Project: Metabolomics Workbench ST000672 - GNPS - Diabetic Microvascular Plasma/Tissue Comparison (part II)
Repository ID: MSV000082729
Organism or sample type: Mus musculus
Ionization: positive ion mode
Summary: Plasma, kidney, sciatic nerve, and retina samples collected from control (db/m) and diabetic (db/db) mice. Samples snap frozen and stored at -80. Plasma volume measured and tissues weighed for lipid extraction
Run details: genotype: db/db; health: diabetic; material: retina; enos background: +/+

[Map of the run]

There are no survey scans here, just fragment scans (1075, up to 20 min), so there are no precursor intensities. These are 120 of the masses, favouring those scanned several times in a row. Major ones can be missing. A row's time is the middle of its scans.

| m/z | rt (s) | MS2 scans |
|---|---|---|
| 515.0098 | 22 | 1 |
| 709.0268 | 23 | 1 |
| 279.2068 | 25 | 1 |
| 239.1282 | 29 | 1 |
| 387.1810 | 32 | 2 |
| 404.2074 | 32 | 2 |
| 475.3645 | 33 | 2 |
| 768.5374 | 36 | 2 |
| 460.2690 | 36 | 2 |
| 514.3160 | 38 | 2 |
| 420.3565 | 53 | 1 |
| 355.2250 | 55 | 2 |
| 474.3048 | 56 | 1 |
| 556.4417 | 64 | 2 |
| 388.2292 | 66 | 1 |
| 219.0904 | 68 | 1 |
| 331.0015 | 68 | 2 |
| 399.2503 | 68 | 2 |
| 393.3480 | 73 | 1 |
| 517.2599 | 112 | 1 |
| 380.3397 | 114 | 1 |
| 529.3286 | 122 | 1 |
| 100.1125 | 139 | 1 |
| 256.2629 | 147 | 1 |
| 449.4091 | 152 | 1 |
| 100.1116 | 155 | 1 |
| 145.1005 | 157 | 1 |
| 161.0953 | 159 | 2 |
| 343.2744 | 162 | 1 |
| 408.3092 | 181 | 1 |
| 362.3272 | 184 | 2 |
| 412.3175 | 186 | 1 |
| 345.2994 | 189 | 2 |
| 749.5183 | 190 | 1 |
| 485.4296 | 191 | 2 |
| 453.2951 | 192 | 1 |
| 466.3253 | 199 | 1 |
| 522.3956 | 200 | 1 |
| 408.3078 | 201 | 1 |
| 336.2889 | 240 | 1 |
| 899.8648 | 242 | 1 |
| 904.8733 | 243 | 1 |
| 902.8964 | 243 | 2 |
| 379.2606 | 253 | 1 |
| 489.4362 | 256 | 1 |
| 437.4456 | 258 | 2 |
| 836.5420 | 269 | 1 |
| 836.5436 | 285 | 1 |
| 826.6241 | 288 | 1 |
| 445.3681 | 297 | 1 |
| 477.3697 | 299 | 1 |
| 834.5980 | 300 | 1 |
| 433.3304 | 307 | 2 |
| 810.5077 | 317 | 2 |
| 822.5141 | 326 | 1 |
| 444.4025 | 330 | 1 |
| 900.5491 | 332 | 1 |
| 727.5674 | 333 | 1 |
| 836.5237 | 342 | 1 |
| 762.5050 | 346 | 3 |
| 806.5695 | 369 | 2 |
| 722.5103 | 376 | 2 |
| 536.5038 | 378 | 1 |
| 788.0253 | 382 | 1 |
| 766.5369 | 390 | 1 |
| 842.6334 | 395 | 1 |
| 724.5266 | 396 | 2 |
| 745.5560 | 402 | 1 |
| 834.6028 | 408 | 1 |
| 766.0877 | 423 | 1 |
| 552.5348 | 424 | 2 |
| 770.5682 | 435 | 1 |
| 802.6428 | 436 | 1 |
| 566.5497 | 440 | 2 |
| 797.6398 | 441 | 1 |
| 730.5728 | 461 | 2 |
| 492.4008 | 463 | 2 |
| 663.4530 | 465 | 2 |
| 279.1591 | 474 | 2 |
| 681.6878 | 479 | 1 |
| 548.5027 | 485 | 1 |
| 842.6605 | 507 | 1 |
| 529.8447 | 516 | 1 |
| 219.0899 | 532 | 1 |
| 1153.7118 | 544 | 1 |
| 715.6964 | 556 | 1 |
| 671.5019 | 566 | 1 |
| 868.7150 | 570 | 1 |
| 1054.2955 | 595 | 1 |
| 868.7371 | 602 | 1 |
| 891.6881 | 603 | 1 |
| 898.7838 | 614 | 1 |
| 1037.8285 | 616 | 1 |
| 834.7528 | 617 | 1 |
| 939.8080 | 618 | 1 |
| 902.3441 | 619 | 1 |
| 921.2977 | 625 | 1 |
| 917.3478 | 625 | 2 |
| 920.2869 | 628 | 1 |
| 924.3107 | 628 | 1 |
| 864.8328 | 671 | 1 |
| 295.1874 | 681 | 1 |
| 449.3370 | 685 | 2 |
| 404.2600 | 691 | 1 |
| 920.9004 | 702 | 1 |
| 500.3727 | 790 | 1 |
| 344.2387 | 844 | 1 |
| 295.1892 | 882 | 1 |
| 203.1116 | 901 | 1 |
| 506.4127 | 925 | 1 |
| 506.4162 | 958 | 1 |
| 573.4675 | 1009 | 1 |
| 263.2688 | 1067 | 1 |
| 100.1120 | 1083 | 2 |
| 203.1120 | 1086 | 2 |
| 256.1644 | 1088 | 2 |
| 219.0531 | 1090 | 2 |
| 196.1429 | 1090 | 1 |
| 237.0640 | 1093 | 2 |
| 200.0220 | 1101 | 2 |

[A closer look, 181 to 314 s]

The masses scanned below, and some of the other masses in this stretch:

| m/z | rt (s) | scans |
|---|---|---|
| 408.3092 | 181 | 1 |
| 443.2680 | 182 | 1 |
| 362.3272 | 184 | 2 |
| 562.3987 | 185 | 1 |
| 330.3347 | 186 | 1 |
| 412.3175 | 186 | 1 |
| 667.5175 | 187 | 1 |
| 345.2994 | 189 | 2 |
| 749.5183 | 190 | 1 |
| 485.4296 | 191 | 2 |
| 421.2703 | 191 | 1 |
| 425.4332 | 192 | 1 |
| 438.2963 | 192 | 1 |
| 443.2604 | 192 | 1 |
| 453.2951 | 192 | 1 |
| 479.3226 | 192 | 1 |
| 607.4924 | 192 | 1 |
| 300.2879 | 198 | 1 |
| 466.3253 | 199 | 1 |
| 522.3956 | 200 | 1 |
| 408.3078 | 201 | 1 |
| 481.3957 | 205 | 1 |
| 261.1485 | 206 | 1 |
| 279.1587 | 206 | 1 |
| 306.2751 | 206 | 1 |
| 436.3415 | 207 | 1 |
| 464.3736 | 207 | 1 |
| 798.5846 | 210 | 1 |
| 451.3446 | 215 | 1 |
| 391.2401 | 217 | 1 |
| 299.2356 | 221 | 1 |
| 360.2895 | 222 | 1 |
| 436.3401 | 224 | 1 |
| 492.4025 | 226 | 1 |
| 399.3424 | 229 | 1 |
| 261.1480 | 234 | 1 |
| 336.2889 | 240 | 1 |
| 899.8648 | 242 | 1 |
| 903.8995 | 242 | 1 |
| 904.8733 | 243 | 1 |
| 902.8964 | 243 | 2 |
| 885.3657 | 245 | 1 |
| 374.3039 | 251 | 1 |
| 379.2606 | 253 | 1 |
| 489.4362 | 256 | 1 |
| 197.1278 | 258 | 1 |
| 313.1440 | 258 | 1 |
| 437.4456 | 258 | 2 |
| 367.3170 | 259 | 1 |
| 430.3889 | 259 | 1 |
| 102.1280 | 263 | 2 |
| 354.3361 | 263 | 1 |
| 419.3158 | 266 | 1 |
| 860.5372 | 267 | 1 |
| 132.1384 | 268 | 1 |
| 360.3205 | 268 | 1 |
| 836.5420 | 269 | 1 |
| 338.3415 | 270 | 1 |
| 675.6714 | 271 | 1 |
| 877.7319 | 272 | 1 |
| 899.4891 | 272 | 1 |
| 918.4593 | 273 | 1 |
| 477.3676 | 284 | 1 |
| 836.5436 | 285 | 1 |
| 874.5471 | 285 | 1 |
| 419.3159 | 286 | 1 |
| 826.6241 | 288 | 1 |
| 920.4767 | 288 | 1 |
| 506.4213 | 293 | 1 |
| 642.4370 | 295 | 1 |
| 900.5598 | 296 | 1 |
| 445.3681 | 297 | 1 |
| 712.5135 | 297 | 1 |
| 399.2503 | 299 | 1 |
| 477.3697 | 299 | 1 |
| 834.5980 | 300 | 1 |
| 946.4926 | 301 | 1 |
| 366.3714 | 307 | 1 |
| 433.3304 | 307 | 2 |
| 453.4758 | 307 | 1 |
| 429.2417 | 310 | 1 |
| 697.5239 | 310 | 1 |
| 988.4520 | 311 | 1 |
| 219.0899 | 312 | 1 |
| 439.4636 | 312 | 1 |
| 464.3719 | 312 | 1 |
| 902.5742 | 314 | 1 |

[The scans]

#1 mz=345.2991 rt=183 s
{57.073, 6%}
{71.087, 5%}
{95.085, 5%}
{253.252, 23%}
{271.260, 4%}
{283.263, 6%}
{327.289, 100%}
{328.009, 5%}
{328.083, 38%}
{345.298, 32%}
Losses from the precursor: H2O to 327.289. Tentatively the lipid MG 17:0 (C20H40O4, [M+H]+). This scan alone may not settle the call. (p = 0.58)

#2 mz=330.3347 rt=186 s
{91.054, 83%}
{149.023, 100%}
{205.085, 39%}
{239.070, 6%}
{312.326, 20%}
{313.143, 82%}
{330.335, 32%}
Losses from the precursor: H2O to 312.326. Ion formula probably C20H44NO2+. Much of the strong signal is not assigned to this ion.

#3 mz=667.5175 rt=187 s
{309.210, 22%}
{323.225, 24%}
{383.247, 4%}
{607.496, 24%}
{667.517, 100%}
Losses from the precursor: C2H4O2 to 607.496. Formula candidates: C36H77O6P2+, score 0.32.

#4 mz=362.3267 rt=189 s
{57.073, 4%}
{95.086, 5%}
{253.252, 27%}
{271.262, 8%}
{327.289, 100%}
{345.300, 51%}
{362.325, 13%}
Comes out with scan 1, and the two masses fit one molecule, C20H40O4, as [M+H]+ there and [M+NH4]+ here. Losses from the precursor: NH3 to 345.300, H2O + NH3 to 327.289. Peaks explained: 345.300 C20H41O4+, 327.289 C20H39O3+, 271.262 C17H35O2+, 253.252 C17H33O+. Likely the lipid MG 17:0 (C20H40O4, [M+NH4]+). (p = 0.83)

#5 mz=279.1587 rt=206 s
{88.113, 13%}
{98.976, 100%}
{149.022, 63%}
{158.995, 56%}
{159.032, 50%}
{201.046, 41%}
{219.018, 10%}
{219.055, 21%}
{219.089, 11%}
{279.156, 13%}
Ion formula probably C16H23O4+. May be an in-source fragment. Much of the strong signal is not assigned to this ion.

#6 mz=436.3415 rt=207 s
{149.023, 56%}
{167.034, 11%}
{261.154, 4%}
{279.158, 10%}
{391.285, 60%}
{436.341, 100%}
Assigned ions: 391.285 C24H39O4+, 149.023 C8H5O3+. C26H46NO4+; most likely C26H42O4 as [M+NH4]+. No structure assigned. (p = 0.94)

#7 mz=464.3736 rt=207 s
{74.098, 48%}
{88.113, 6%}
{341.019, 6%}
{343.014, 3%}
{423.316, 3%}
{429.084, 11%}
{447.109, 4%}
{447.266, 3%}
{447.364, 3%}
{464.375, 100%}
Ion formula probably C28H50NO4+. This scan alone may not settle the call.

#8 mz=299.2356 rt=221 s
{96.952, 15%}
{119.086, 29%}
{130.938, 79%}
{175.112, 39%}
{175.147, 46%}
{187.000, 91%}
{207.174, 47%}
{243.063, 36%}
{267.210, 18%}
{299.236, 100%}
Losses from the precursor: CH4O to 267.210. Ion formula probably C21H31O+. The call may need more than this one scan.

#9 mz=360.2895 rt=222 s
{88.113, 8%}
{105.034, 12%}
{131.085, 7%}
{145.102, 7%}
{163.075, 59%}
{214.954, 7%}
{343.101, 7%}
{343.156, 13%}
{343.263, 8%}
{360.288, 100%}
Losses from the precursor: NH3 to 343.263. Ion formula probably C23H38NO2+. This scan alone may not settle the call. (p = 0.76)

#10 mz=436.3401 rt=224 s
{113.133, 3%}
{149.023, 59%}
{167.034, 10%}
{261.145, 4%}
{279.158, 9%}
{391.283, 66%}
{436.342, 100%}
Fragments: 391.283 C24H39O4+, 279.158 C16H23O4+, 167.034 C8H7O4+, 149.023 C8H5O3+. C26H46NO4+; most likely C26H42O4 as [M+NH4]+. No structure assigned. (p = 0.94)

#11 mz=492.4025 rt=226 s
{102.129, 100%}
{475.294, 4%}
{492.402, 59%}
Ion formula probably C30H54NO4+. This scan alone may not settle the call.

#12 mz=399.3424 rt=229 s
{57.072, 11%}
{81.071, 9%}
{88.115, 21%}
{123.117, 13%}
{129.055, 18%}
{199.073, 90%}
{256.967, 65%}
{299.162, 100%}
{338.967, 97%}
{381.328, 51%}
Fragments with one fitting formula: 129.055 C6H9O3+, 123.117 C9H15+.

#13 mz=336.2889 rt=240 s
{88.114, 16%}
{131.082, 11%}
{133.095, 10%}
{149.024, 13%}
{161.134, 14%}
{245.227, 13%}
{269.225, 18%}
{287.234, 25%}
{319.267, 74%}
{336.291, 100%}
Losses from the precursor: C3H9NO2 to 245.227. Assigned product ions: 269.225 C20H29+, 245.227 C18H29+. The ion is C21H38NO2+.

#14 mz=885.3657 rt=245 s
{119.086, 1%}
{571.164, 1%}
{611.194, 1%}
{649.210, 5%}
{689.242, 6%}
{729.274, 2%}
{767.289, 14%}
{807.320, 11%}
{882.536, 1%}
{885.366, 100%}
Losses from the precursor: C6H6 to 807.320. Fragments with one fitting formula: 119.086 C9H11+.

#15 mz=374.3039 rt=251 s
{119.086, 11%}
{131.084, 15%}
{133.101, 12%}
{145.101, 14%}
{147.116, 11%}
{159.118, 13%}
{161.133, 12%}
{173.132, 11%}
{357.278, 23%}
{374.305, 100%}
Losses from the precursor: NH3 to 357.278. Assigned product ions: 357.278 C24H37O2+, 159.118 C12H15+, 145.101 C11H13+. Ion formula probably C24H40NO2+. (p = 0.69)

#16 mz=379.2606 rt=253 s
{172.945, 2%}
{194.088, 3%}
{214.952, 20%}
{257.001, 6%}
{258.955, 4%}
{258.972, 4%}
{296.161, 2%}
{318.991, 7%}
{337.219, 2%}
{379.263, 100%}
Ion formula probably C24H36NaO2+. This ion alone may not settle the call.

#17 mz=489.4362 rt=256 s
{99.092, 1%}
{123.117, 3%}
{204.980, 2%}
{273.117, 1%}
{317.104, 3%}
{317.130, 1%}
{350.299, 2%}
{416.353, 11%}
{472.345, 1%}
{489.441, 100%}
Fragments with one fitting formula: 123.117 C9H15+, 99.092 C5H11N2+.

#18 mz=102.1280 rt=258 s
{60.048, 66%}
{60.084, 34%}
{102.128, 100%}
Ion formula probably C6H16N+.

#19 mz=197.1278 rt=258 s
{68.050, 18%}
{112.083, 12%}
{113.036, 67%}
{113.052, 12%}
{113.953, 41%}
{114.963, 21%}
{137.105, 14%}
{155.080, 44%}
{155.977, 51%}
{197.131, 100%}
Fragments with one fitting formula: 68.050 C4H6N+.

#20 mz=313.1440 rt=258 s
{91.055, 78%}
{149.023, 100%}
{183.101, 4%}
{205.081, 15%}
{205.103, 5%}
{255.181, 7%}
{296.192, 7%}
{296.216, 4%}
Peaks explained: 183.101 C10H15O3+, 149.023 C8H5O3+, 91.055 C7H7+. [M+H]+ of C19H20O4; probably Benzyl butyl phthalate, CCCCOC(=O)c1ccccc1C(=O)OCc1ccccc1 or a near isomer. (p = 0.80).
Structure candidates for C19H20O4 [M+H]+, most likely first:
- Benzyl butyl phthalate, CCCCOC(=O)c1ccccc1C(=O)OCc1ccccc1: 44%
- none of these: 56%

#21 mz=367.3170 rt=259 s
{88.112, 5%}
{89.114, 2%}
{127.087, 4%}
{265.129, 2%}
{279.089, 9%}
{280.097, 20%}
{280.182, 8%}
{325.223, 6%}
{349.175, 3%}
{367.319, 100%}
Fragments with one fitting formula: 127.087 C6H11N2O+, 88.112 C5H14N+.

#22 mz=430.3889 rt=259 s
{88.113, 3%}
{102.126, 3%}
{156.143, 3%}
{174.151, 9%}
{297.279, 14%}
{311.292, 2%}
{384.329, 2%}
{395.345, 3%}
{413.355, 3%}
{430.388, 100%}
Ion formula probably C25H52NO4+. This scan alone may not settle the call.

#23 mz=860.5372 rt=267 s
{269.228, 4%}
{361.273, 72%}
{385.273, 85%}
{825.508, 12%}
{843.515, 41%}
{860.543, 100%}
Ion formula probably C48H79NO10P+.

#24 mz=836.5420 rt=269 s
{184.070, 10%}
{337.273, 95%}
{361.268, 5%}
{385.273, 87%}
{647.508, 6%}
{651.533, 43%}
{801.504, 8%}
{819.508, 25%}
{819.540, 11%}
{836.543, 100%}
Fragments: 801.504 C46H74O9P+, 337.273 C21H37O3+. [M+H]+ of PS 40:6, C46H78NO10P (rule-based lipid annotation).

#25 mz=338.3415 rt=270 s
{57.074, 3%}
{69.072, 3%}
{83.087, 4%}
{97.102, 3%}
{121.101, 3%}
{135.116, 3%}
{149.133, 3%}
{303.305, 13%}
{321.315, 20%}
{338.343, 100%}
Assigned product ions: 321.315 C22H41O+, 303.305 C22H39+, 149.133 C11H17+, 135.116 C10H15+, 121.101 C9H13+, 97.102 C7H13+. The ion is C22H44NO+. (p = 1.00) Class: Fatty Acyls.

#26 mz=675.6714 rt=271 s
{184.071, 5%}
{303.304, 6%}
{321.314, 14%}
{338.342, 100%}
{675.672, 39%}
Peaks explained: 338.342 C22H44NO+, 321.314 C22H41O+, 303.304 C22H39+. The ion is C44H87N2O2+. (p = 0.98)

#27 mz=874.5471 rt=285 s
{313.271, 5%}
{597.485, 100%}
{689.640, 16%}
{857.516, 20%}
Level 3: PI 36:5 | C45H77O13P | [M+NH4]+. Only the total of carbons and double bonds is known.

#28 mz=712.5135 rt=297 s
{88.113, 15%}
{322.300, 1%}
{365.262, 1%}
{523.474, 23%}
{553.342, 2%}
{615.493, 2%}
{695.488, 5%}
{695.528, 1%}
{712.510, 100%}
Fragment formulas: 695.488 C36H72O10P+, 523.474 C33H63O4+, 88.113 C5H14N+. Formula only (level 4): ion C36H75NO10P+; adduct uncertain.

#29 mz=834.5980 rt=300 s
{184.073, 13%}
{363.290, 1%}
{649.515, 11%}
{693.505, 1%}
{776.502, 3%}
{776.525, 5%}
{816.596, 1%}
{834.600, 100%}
Assigned ions: 776.525 C44H75NO8P+, 649.515 C36H74O7P+, 363.290 C23H39O3+, 184.073 C5H15NO4P+. Level 3: PC 40:6 | C48H84NO8P | [M+H]+.

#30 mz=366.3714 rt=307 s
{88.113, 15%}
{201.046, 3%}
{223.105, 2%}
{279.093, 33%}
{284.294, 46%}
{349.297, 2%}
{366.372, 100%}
Assigned ions: 284.294 C18H38NO+, 88.113 C5H14N+. [M+H]+ of C24H47NO; a weak lead is N-cyclohexyloctadecanamide, CCCCCCCCCCCCCCCCCC(=O)NC1CCCCC1 or something close to it. (p = 0.51)

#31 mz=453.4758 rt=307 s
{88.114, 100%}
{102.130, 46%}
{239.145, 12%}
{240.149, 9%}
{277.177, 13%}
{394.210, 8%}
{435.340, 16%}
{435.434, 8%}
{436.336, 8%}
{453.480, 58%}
Ion formula probably C29H61N2O+. This scan alone may not settle the call.

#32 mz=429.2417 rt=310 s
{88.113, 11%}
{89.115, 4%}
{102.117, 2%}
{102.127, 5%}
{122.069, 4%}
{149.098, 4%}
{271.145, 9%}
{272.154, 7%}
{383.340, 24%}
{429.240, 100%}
Likely siloxane background ion. This scan alone may not settle the call. (p = 0.91)

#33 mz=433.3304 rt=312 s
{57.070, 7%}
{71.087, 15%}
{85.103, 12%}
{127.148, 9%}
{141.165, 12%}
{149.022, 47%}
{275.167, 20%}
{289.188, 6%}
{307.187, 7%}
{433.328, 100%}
The ion is C27H45O4+. This scan alone may not settle the call.

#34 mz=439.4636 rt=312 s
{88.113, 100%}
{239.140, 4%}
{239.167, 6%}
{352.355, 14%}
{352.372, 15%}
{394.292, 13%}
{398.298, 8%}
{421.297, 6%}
The ion is C28H59N2O+. This scan alone may not settle the call.

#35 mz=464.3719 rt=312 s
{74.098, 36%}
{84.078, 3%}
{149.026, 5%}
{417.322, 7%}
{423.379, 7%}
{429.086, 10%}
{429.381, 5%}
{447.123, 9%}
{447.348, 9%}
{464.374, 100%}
Losses from the precursor: NH3 to 447.348. Ion formula probably C28H50NO4+. This ion alone may not settle the call.

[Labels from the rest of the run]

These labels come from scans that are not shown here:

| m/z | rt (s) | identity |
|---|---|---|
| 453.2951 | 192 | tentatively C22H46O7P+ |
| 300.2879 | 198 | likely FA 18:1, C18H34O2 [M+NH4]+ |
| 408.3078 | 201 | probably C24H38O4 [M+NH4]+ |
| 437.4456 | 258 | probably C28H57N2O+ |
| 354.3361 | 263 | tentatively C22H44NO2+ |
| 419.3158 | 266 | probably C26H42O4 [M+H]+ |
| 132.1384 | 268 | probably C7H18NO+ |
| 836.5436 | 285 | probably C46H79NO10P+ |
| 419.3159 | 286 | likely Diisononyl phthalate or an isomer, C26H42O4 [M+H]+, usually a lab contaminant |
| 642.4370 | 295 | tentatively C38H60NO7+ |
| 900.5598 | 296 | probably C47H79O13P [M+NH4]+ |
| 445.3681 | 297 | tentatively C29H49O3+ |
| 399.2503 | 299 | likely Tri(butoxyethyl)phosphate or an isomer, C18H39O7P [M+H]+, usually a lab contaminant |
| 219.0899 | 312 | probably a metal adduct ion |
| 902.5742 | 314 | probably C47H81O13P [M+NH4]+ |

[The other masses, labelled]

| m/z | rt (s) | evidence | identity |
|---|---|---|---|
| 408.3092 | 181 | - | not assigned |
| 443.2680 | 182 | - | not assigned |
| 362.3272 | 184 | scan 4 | likely MG 17:0, C20H40O4 [M+NH4]+ |
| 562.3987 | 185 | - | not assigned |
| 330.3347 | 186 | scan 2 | tentatively C20H44NO2+ (the spectrum may be mixed) |
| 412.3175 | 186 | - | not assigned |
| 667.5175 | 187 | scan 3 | not assigned |
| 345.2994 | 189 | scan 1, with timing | probably [M+H]+ of the molecule that gives 362.3272 (likely MG 17:0) |
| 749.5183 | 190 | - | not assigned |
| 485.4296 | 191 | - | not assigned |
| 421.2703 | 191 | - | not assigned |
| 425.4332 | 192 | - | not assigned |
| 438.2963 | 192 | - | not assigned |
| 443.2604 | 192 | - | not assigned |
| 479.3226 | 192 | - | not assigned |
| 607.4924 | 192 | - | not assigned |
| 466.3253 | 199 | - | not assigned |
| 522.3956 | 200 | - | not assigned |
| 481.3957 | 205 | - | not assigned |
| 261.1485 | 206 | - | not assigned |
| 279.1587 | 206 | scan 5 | tentatively C16H23O4+ (the spectrum may be mixed) |
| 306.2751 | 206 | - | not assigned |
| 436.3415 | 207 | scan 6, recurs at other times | probably C26H42O4 [M+NH4]+ (perhaps background, or a peak's tail) |
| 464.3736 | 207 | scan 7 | tentatively C28H50NO4+ |
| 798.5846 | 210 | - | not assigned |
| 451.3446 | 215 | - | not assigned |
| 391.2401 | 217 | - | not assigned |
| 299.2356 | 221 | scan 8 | tentatively C21H31O+ |
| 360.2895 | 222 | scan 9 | tentatively C23H38NO2+ |
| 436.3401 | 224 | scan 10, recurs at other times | probably C26H42O4 [M+NH4]+ (perhaps background, or a peak's tail) |
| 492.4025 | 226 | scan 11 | tentatively C30H54NO4+ |
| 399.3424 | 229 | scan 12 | not assigned |
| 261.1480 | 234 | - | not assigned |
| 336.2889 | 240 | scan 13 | probably C21H38NO2+ |
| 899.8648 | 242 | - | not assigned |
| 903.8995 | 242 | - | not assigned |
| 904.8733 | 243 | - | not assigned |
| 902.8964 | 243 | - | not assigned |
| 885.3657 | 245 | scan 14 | not assigned |
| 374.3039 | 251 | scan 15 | tentatively C24H40NO2+ |
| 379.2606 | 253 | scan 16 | tentatively C24H36NaO2+ |
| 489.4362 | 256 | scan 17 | not assigned |
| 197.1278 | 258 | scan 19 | not assigned |
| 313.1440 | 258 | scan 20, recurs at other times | likely Benzyl butyl phthalate or an isomer, C19H20O4 [M+H]+, usually a lab contaminant (perhaps background, or a peak's tail) |
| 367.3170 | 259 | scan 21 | not assigned |
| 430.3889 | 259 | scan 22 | tentatively C25H52NO4+ |
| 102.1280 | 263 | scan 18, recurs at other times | tentatively C6H16N+ (perhaps background, or a peak's tail) |
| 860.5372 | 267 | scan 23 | tentatively C48H79NO10P+ |
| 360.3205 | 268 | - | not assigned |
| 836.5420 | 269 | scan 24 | PS 40:6, C46H78NO10P [M+H]+ |
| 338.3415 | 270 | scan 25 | C22H44NO+ |
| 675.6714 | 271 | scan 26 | C44H87N2O2+ |
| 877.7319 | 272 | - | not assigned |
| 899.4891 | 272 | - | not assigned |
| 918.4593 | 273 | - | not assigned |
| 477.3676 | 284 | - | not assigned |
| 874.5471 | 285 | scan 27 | PI 36:5, C45H77O13P [M+NH4]+ |
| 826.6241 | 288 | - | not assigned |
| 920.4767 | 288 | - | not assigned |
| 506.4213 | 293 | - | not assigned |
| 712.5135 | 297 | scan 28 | C36H75NO10P+ |
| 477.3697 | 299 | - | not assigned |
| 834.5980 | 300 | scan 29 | PC 40:6, C48H84NO8P [M+H]+ |
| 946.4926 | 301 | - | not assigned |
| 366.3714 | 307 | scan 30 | tentatively N-cyclohexyloctadecanamide or an isomer, C24H47NO [M+H]+, usually a lab contaminant |
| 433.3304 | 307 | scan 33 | probably C27H45O4+ |
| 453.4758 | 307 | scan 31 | tentatively C29H61N2O+ |
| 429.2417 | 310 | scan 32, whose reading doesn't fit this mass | not assigned |
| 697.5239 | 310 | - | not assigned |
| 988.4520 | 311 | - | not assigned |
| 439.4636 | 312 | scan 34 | probably C28H59N2O+ |
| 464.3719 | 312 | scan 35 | tentatively C28H50NO4+ |

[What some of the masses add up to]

- At 184 s, 2 masses probably come from one molecule, likely MG 17:0 (C20H40O4): 362.3272 [M+NH4]+ and 345.2994 [M+H]+.